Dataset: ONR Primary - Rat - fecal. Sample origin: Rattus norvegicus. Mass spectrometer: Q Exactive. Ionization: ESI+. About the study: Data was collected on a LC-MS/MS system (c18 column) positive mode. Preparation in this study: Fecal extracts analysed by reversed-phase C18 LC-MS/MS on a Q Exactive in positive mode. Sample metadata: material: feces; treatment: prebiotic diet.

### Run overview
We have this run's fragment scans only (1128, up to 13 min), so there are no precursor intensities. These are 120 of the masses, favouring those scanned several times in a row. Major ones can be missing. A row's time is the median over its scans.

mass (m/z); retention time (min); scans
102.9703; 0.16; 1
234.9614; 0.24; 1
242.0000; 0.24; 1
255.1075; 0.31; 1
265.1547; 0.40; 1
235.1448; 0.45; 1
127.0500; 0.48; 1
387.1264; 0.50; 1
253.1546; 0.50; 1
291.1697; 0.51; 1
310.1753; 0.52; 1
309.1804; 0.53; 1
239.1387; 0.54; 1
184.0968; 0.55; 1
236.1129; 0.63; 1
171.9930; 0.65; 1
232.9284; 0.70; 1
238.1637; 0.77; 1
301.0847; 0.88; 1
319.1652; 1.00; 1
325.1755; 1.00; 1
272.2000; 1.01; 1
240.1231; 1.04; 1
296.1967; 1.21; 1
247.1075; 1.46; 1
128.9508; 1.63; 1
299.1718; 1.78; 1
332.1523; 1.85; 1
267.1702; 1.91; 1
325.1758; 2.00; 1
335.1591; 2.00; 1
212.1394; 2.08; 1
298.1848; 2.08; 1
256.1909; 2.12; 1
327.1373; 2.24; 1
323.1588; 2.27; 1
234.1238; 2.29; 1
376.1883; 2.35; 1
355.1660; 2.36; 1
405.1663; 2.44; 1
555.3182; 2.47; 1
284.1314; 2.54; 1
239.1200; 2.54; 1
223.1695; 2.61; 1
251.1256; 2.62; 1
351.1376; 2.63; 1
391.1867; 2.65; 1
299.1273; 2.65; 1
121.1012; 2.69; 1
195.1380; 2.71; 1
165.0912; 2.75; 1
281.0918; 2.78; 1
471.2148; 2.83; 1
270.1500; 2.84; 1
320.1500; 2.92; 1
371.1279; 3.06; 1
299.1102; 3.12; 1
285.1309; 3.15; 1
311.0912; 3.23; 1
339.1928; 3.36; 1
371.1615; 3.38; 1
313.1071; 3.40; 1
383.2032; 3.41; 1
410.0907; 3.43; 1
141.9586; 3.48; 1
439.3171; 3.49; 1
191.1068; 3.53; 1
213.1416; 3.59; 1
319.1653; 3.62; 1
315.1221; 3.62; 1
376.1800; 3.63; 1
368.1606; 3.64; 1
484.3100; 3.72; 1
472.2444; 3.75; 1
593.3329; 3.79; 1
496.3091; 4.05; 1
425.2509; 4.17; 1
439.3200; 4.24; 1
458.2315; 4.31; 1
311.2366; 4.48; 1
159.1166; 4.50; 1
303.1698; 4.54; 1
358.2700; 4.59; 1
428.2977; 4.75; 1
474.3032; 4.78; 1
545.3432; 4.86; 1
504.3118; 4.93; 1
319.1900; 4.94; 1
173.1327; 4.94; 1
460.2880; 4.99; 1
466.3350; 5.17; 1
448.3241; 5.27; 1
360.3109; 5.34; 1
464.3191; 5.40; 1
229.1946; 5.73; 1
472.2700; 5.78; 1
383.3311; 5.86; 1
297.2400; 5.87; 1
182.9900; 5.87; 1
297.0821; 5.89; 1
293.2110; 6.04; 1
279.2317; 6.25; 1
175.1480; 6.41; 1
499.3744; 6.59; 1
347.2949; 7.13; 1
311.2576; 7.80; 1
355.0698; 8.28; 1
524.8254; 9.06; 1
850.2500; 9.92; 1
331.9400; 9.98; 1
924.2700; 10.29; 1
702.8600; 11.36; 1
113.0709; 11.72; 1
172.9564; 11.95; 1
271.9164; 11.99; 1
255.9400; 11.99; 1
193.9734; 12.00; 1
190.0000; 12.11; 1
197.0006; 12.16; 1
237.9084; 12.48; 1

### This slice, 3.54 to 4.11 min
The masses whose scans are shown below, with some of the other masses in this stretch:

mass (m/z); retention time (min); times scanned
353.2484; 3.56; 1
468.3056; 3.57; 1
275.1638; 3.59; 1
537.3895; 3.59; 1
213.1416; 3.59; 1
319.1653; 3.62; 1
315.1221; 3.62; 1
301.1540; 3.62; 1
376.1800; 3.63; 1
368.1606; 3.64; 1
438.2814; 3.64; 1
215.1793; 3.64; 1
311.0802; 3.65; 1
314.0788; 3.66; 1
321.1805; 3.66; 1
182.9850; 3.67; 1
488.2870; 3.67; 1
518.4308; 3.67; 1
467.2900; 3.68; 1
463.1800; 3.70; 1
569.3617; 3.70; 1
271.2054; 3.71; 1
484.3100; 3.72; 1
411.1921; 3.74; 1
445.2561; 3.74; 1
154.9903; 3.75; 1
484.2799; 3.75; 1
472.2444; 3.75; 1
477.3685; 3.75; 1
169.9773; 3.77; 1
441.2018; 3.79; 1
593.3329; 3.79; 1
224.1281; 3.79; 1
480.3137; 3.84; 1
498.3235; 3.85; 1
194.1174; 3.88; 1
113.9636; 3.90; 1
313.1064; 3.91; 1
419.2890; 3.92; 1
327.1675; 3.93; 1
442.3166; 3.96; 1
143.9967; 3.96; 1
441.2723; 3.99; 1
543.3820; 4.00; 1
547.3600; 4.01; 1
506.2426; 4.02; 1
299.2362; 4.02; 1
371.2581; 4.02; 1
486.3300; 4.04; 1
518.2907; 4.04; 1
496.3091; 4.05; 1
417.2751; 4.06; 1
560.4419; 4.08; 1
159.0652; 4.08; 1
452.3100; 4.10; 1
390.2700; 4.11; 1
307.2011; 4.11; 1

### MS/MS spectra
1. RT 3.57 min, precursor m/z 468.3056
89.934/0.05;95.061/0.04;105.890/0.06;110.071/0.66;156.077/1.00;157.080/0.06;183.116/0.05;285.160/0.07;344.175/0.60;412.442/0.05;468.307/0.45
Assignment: Ion C24H42N3O6+, likely [M+H]+ of C24H41N3O6; structure open. A better scan would help confirm this.
Peak assignments: m/z 468.307 C24H42N3O6+ (precursor); m/z 156.077 C6H10N3O2+; m/z 110.071 C5H8N3+; m/z 95.061 C5H7N2+

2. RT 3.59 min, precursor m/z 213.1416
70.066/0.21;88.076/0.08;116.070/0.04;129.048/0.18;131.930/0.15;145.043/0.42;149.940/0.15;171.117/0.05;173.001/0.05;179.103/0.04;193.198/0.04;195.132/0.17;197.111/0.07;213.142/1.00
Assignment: Mass differences fit H2O to 195.132. Low-mass fragments fit 70.066 C4H8N+. No formula scored well. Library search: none.

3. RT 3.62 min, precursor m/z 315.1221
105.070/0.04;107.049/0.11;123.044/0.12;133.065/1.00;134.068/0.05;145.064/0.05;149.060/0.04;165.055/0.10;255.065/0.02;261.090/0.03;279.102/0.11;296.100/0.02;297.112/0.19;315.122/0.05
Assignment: Ion C18H19O5+, likely [M+H]+ of C18H18O5; structure open. Likely class: Furanoid lignans.
Ranked candidates for C18H18O5 [M+H]+: 5-Hydroxyenterolactone, O=C1OCC(Cc2cccc(O)c2)C1Cc1cc(O)cc(O)c1 0.26; 4'-Hydroxyenterolactone, O=C1OCC(Cc2ccc(O)c(O)c2)C1Cc1cccc(O)c1 0.10; 4-Hydroxyenterolactone, O=C1OCC(Cc2cccc(O)c2)C1Cc1ccc(O)c(O)c1 0.08; 6'-Hydroxyenterolactone, O=C1OCC(Cc2cc(O)ccc2O)C1Cc1cccc(O)c1 0.04; 6-Hydroxyenterolactone, O=C1OCC(Cc2cccc(O)c2)C1Cc1cc(O)ccc1O 0.04; none of these 0.48
Peak assignments: m/z 315.122 C18H19O5+ (precursor); m/z 297.112 C18H17O4+ (H2O lost); m/z 279.102 C18H15O3+ (2 H2O lost); m/z 165.055 C9H9O3+; m/z 145.064 C10H9O+; m/z 133.065 C9H9O+; m/z 123.044 C7H7O2+; m/z 107.049 C7H7O+

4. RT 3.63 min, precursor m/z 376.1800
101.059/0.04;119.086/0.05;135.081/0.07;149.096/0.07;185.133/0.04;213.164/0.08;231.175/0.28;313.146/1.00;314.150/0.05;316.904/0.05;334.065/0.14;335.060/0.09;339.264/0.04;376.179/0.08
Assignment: Low-mass fragments fit 149.096 C10H13O+, 135.081 C9H11O+. Formula candidates: C17H30NO6S+ 0.11. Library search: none.

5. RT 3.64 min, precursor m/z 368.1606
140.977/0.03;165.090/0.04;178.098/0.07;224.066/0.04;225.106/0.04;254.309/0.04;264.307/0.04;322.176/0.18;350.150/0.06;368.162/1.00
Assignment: Best ion formula, uncertain: C20H22N3O4+.

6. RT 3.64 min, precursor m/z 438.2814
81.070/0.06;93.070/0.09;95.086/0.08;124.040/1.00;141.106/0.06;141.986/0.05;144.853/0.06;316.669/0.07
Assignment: Low-mass fragments fit 124.040 C6H6NO2+, 95.086 C7H11+, 93.070 C7H9+, 81.070 C6H9+. No formula scored well. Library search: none.

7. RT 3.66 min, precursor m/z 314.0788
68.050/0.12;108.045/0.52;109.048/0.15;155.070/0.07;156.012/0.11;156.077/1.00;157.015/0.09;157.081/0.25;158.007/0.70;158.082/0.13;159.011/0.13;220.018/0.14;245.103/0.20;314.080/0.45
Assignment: Low-mass fragments fit 156.077 C6H10N3O2+, 108.045 C6H6NO+, 68.050 C4H6N+. No formula scored well. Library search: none.

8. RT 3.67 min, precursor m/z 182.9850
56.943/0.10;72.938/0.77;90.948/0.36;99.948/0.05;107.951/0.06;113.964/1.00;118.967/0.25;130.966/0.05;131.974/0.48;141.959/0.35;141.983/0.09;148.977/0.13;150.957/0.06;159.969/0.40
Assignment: Likely inorganic or metal-containing ion.

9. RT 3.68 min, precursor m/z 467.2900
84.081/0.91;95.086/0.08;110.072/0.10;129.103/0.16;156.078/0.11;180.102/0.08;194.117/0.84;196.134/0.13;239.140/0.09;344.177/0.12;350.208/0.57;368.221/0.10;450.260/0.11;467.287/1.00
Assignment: Low-mass fragments fit 129.103 C6H13N2O+, 95.086 C7H11+, 84.081 C5H10N+. No formula scored well. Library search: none.

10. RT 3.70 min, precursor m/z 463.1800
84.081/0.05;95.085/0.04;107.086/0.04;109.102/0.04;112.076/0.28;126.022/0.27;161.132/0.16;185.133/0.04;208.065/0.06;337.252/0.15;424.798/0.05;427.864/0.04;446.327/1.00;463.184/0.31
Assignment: Low-mass fragments fit 161.132 C12H17+, 84.081 C5H10N+. No formula scored well. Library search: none.

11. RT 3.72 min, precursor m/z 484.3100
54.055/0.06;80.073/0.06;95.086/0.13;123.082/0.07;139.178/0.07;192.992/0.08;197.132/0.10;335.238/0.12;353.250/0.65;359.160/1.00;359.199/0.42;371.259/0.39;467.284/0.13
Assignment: Best ion formula, uncertain: C26H46NO5S+. Much of the strong signal is not assigned to this ion.

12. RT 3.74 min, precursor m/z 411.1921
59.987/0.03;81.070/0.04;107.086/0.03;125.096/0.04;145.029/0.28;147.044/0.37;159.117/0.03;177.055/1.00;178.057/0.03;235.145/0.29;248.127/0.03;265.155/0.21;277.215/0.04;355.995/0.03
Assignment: [M+H]+ of C23H26N2O5, probably COc1cc(C=CC(=O)NCCCCNC(=O)C=Cc2ccc(O)cc2)ccc1O. Likely class: Cinnamic acids and derivatives.
Ranked candidates for C23H26N2O5 [M+H]+: COc1cc(C=CC(=O)NCCCCNC(=O)C=Cc2ccc(O)cc2)ccc1O 0.71; Coumaroyl feruloylputrescine, COc1cc(C=CC(=O)N(CCCCN)C(=O)C=Cc2ccc(O)cc2)ccc1O 0.04; none of these 0.25
Peak assignments: m/z 265.155 C14H21N2O3+; m/z 235.145 C13H19N2O2+; m/z 177.055 C10H9O3+ feruloyl acylium; m/z 147.044 C9H7O2+ coumaroyl acylium; m/z 145.029 C9H5O2+; m/z 125.096 C8H13O+; m/z 81.070 C6H9+

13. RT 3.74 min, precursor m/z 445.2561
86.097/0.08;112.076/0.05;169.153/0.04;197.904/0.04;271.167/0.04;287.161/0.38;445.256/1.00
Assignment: Low-mass fragments fit 112.076 C6H10NO+, 86.097 C5H12N+. No formula scored well. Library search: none.

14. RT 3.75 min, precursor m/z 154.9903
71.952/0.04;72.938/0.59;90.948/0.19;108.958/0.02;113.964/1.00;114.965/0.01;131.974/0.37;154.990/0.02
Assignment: Likely inorganic or metal-containing ion.

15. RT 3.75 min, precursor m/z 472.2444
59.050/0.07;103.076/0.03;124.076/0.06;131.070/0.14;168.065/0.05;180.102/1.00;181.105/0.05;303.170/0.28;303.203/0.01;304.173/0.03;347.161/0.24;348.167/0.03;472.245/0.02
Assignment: Best ion formula, uncertain: C25H34N3O6+. A better scan would help confirm this.
Peak assignments: m/z 472.245 C25H34N3O6+ (precursor); m/z 347.161 C18H23N2O5+; m/z 303.170 C17H23N2O3+; m/z 180.102 C10H14NO2+; m/z 168.065 C8H10NO3+; m/z 131.070 C6H11O3+; m/z 124.076 C7H10NO+; m/z 59.050 C3H7O+

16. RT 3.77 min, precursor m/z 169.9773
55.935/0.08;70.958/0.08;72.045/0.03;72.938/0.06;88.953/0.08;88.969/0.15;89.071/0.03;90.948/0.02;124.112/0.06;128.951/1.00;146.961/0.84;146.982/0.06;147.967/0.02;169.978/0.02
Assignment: Likely inorganic or metal-containing ion.

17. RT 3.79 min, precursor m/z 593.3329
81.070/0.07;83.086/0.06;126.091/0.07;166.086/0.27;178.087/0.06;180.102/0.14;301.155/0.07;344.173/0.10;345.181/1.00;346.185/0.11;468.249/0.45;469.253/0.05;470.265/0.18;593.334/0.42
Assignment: [M+H]+ of C33H44N4O6; best candidate, uncertain: Urobilinogen, CCC1=C(C)C(Cc2[nH]c(Cc3[nH]c(CC4NC(=O)C(C)=C4CC)c(C)c3CCC(=O)O)c(CCC(=O)O)c2C)NC1=O. Likely class: Tetrapyrroles and derivatives.
Ranked candidates for C33H44N4O6 [M+H]+: Urobilinogen, CCC1=C(C)C(Cc2[nH]c(Cc3[nH]c(CC4NC(=O)C(C)=C4CC)c(C)c3CCC(=O)O)c(CCC(=O)O)c2C)NC1=O 0.54; none of these 0.46
Peak assignments: m/z 593.334 C33H45N4O6+ (precursor); m/z 470.265 C26H36N3O5+; m/z 468.249 C26H34N3O5+; m/z 345.181 C19H25N2O4+; m/z 301.155 C17H21N2O3+; m/z 180.102 C10H14NO2+; m/z 178.087 C10H12NO2+; m/z 166.086 C9H12NO2+; m/z 126.091 C7H12NO+; m/z 83.086 C6H11+; m/z 81.070 C6H9+

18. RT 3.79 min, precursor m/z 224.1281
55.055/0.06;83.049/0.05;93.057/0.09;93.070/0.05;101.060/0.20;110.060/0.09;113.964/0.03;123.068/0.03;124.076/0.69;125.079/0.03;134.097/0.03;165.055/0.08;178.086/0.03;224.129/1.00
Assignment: Best ion formula, uncertain: C12H18NO3+.
Peak assignments: m/z 224.129 C12H18NO3+ (precursor); m/z 178.086 C10H12NO2+ (C2H6O lost); m/z 165.055 C9H9O3+ (C3H9N lost); m/z 134.097 C9H12N+ (C3H6O3 lost); m/z 124.076 C7H10NO+; m/z 110.060 C6H8NO+; m/z 101.060 C5H9O2+; m/z 93.070 C7H9+; m/z 93.057 C6H7N+•; m/z 83.049 C5H7O+; m/z 55.055 C4H7+

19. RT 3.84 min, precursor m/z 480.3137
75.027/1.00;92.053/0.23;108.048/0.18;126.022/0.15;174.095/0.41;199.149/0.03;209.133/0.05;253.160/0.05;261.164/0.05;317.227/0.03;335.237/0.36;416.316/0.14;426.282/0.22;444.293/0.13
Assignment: [M+H]+ of C27H45NO4S; best candidate, uncertain: CSCCNC(=O)CCC(C)C1CCC2C3C(=O)CC4CC(O)CCC4(C)C3CC(O)C12C.
Ranked candidates for C27H45NO4S [M+H]+: CSCCNC(=O)CCC(C)C1CCC2C3C(=O)CC4CC(O)CCC4(C)C3CC(O)C12C 0.67; none of these 0.33
Peak assignments: m/z 444.293 C27H42NO2S+ (2 H2O lost); m/z 426.282 C27H40NOS+ (3 H2O lost); m/z 416.316 C26H42NO3+ (CH4OS lost); m/z 335.237 C24H31O+; m/z 261.164 C20H21+; m/z 253.160 C18H21O+; m/z 209.133 C16H17+; m/z 174.095 C8H16NOS+; m/z 126.022 C2H8NO3S+; m/z 108.048 C3H10NOS+; m/z 92.053 C3H10NS+; m/z 75.027 C3H7S+

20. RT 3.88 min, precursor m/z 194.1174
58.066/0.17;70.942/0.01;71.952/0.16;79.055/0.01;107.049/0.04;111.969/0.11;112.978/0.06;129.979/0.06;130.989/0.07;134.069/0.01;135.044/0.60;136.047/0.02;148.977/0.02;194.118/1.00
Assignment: Ion C11H16NO2+, likely [M]+ of C11H16NO2; structure open.
Ranked candidates for C11H16NO2 [M]+: (4-carboxyphenyl)methyl-trimethylazanium, C[N+](C)(C)Cc1ccc(C(=O)O)cc1 0.48; (3-carboxyphenyl)methyl-trimethylazanium, C[N+](C)(C)Cc1cccc(C(=O)O)c1 0.03; none of these 0.49
Peak assignments: m/z 194.118 C11H16NO2+ (precursor); m/z 135.044 C8H7O2+ (C3H9N lost); m/z 107.049 C7H7O+ (C4H9NO lost); m/z 58.066 C3H8N+

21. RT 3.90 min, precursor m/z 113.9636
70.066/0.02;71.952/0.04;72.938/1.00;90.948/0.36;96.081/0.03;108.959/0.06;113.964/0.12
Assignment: Probably not a sample metabolite as such: iron adduct ion, FeC2H4NO+.

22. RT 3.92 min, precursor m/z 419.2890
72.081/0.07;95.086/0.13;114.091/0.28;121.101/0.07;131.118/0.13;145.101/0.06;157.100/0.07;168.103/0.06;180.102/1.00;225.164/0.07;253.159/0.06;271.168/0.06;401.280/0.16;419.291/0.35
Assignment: Ion C24H39N2O4+, likely [M+H]+ of C24H38N2O4; structure open.
Peak assignments: m/z 419.291 C24H39N2O4+ (precursor); m/z 401.280 C24H37N2O3+ (H2O lost); m/z 225.164 C17H21+; m/z 180.102 C10H14NO2+; m/z 168.103 C9H14NO2+; m/z 145.101 C11H13+; m/z 131.118 C6H15N2O+; m/z 121.101 C9H13+; m/z 114.091 C6H12NO+; m/z 95.086 C7H11+; m/z 72.081 C4H10N+

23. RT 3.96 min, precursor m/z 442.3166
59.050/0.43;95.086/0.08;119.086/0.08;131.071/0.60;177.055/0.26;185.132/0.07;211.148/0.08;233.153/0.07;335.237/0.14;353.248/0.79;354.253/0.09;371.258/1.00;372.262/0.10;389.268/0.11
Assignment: [M+NH4]+ of C24H40O6; best candidate, uncertain: CC(CCC(=O)O)C1CCC2C3C(O)C(O)C4CC(O)CCC4(C)C3CC(O)C12C. Likely class: Steroids and steroid derivatives.
Ranked candidates for C24H40O6 [M+NH4]+: CC(CCC(=O)O)C1CCC2C3C(O)C(O)C4CC(O)CCC4(C)C3CC(O)C12C 0.64; CC(CCC(=O)O)C1CCC2C3C(O)CC4(O)CC(O)CCC4(C)C3CC(O)C12C 0.04; 2b-Hydroxycholate, CC(CCC(=O)O)C1CCC2C3C(O)CC4CC(O)C(O)CC4(C)C3CC(O)C12C 0.03; none of these 0.29
Peak assignments: m/z 389.268 C24H37O4+ (2 H2O + NH3 lost); m/z 371.258 C24H35O3+; m/z 353.248 C24H33O2+; m/z 233.153 C15H21O2+; m/z 211.148 C16H19+; m/z 185.132 C14H17+; m/z 177.055 C10H9O3+; m/z 131.071 C6H11O3+; m/z 119.086 C9H11+; m/z 95.086 C7H11+; m/z 59.050 C3H7O+

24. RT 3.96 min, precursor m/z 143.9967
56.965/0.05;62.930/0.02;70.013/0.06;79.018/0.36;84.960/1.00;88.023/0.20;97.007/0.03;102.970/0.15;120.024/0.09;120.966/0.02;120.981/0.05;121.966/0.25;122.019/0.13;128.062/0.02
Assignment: Likely inorganic or metal-containing ion. A better scan would help confirm this.

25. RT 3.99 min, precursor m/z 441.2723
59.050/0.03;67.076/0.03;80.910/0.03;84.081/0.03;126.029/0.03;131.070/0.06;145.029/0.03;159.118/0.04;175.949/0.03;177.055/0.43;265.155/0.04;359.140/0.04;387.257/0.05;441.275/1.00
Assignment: Appears at about the same time as scan 22, and the two masses fit one molecule, C24H38N2O4, as [M+H]+ there and [M+Na]+ here. That would make the ion C24H38N2NaO4+.
Peak assignments: m/z 441.275 C24H38N2NaO4+ (precursor); m/z 265.155 C14H21N2O3+; m/z 177.055 C10H9O3+; m/z 159.118 C12H15+; m/z 145.029 C9H5O2+; m/z 131.070 C6H11O3+; m/z 84.081 C5H10N+; m/z 59.050 C3H7O+

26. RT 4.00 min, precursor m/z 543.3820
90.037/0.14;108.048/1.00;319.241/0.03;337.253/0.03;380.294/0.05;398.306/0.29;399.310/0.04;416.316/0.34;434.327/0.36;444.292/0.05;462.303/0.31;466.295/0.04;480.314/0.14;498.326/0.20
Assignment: Best ion formula, uncertain: C29H55N2O5S+.
Peak assignments: m/z 498.326 C27H48NO5S+ (C2H7N lost); m/z 480.314 C27H46NO4S+; m/z 462.303 C27H44NO3S+; m/z 434.327 C26H44NO4+; m/z 416.316 C26H42NO3+; m/z 398.306 C26H40NO2+; m/z 380.294 C26H38NO+; m/z 108.048 C3H10NOS+; m/z 90.037 C3H8NS+

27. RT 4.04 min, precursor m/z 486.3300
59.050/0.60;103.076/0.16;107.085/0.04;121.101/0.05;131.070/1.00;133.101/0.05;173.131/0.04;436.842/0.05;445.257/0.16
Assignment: Low-mass fragments fit 133.101 C10H13+, 131.070 C6H11O3+, 121.101 C9H13+, 103.076 C5H11O2+, 59.050 C3H7O+. Formula candidates: C26H45N3NaO4+ 0.11. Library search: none.

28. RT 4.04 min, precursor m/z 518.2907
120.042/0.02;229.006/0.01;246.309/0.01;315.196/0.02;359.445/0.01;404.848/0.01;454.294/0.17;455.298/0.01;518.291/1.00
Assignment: Best ion formula, uncertain: C27H45NNaO5S+. A better scan would help confirm this.
Peak assignments: m/z 518.291 C27H45NNaO5S+ (precursor); m/z 454.294 C26H41NNaO4+ (CH4OS lost); m/z 120.042 C5H7NNaO+

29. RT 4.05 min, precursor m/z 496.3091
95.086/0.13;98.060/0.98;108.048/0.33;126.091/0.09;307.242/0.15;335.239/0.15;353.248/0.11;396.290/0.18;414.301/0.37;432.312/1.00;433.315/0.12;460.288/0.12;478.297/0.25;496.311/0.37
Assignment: Composition C27H46NO5S+; not identified further. Likely class: Steroids and steroid derivatives.
Peak assignments: m/z 496.311 C27H46NO5S+ (precursor); m/z 460.288 C27H42NO3S+ (2 H2O lost); m/z 432.312 C26H42NO4+ (CH4OS lost); m/z 414.301 C26H40NO3+; m/z 396.290 C26H38NO2+; m/z 353.248 C24H33O2+; m/z 335.239 C24H31O+; m/z 126.091 C7H12NO+; m/z 108.048 C3H10NOS+; m/z 98.060 C5H8NO+; m/z 95.086 C7H11+

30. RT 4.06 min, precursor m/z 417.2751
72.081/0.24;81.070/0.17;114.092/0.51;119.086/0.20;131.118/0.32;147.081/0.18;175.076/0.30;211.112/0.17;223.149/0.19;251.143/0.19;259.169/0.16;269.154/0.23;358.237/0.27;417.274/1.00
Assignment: Formula candidates: C24H37N2O4+ 0.76. If C24H37N2O4+: fragment formulas: 358.237 C22H32NO3+, 269.154 C18H21O2+, 259.169 C17H23O2+, 223.149 C17H19+, 211.112 C15H15O+, 175.076 C11H11O2+, 147.081 C10H11O+, 131.118 C6H15N2O+, 119.086 C9H11+, 114.092 C6H12NO+, 81.070 C6H9+, 72.081 C4H10N+. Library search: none.

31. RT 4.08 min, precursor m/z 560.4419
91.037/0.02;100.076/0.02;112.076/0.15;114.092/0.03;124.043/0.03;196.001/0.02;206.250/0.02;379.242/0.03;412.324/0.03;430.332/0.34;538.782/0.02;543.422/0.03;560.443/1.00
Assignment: Ion C33H58N3O4+, likely [M+H]+ of C33H57N3O4; structure open.
Ranked candidates for C33H57N3O4 [M+H]+: CC(=O)NCCCCNCCCNC(=O)CC=C(C)C1CCC2C3C(O)CC4CC(O)CCC4(C)C3CCC12C (in silico) 0.17; none of these 0.83
Peak assignments: m/z 560.443 C33H58N3O4+ (precursor); m/z 430.332 C27H44NO3+; m/z 114.092 C6H12NO+; m/z 112.076 C6H10NO+; m/z 100.076 C5H10NO+

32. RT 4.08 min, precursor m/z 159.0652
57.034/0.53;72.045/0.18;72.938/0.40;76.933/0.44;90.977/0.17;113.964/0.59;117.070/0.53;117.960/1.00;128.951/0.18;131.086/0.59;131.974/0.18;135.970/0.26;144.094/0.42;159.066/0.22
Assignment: Best ion formula, uncertain: C7H11O4+. A better scan would help confirm this.

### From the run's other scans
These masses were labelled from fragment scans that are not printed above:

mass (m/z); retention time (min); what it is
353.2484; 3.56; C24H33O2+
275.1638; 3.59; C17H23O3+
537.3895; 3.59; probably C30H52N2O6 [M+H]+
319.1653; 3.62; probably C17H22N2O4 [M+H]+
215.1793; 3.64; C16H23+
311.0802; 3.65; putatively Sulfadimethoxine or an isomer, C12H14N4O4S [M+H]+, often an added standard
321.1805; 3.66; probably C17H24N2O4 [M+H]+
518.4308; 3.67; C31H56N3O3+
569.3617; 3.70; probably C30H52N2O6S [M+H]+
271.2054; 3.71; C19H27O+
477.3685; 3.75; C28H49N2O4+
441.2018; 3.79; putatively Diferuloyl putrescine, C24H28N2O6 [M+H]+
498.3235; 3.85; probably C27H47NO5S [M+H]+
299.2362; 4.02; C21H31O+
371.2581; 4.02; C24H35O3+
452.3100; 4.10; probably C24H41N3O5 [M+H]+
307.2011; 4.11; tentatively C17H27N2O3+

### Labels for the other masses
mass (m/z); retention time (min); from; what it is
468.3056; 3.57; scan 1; probably C24H41N3O6 [M+H]+
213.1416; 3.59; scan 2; unassigned
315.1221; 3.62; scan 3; probably C18H18O5 [M+H]+
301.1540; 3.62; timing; probably [M+H-H2O]+ of the molecule that gives 319.1653 (C17H22N2O4)
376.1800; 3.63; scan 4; unassigned
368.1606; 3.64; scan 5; tentatively C20H22N3O4+
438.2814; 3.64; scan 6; unassigned
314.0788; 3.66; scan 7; unassigned
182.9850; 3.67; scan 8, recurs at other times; probably an inorganic or metal-containing ion (perhaps background, or a peak's tail)
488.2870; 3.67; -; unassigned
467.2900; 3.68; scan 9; unassigned
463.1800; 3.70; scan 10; unassigned
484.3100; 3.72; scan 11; tentatively C26H46NO5S+ (the spectrum may be mixed)
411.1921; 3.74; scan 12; likely COc1cc(C=CC(=O)NCCCCNC(=O)C=Cc2ccc(O)cc2)ccc1O, C23H26N2O5 [M+H]+
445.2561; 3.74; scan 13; unassigned
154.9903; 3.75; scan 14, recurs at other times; probably an inorganic or metal-containing ion (perhaps background, or a peak's tail)
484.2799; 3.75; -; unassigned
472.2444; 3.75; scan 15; tentatively C25H34N3O6+
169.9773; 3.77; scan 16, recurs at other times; probably an inorganic or metal-containing ion (perhaps background, or a peak's tail)
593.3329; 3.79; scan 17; tentatively Urobilinogen, C33H44N4O6 [M+H]+
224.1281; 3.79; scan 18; tentatively C12H18NO3+
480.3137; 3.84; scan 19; tentatively CSCCNC(=O)CCC(C)C1CCC2C3C(=O)CC4CC(O)CCC4(C)C3CC(O)C12C, C27H45NO4S [M+H]+
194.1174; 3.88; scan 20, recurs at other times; probably C11H16NO2 [M]+ (perhaps background, or a peak's tail)
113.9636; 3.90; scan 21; probably an iron adduct ion
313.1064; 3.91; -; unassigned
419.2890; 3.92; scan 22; probably C24H38N2O4 [M+H]+
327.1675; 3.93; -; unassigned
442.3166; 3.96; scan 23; tentatively CC(CCC(=O)O)C1CCC2C3C(O)C(O)C4CC(O)CCC4(C)C3CC(O)C12C, C24H40O6 [M+NH4]+
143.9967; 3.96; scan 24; probably an inorganic or metal-containing ion
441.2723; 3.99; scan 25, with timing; probably [M+Na]+ of the molecule that gives 419.2890 (C24H38N2O4)
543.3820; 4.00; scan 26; tentatively C29H55N2O5S+
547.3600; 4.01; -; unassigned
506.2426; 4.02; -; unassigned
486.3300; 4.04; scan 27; unassigned
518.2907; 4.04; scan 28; tentatively C27H45NNaO5S+
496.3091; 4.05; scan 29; C27H46NO5S+
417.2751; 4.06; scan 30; unassigned
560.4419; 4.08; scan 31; probably C33H57N3O4 [M+H]+
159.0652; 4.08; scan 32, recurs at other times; tentatively C7H11O4+ (perhaps background, or a peak's tail)
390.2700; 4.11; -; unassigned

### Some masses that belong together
- At 3.62 min, 2 masses probably come from one molecule, C17H22N2O4: 319.1653 [M+H]+ and 301.1540 [M+H-H2O]+.
- At 3.92 min, 2 masses probably come from one molecule, C24H38N2O4: 419.2890 [M+H]+ and 441.2723 [M+Na]+.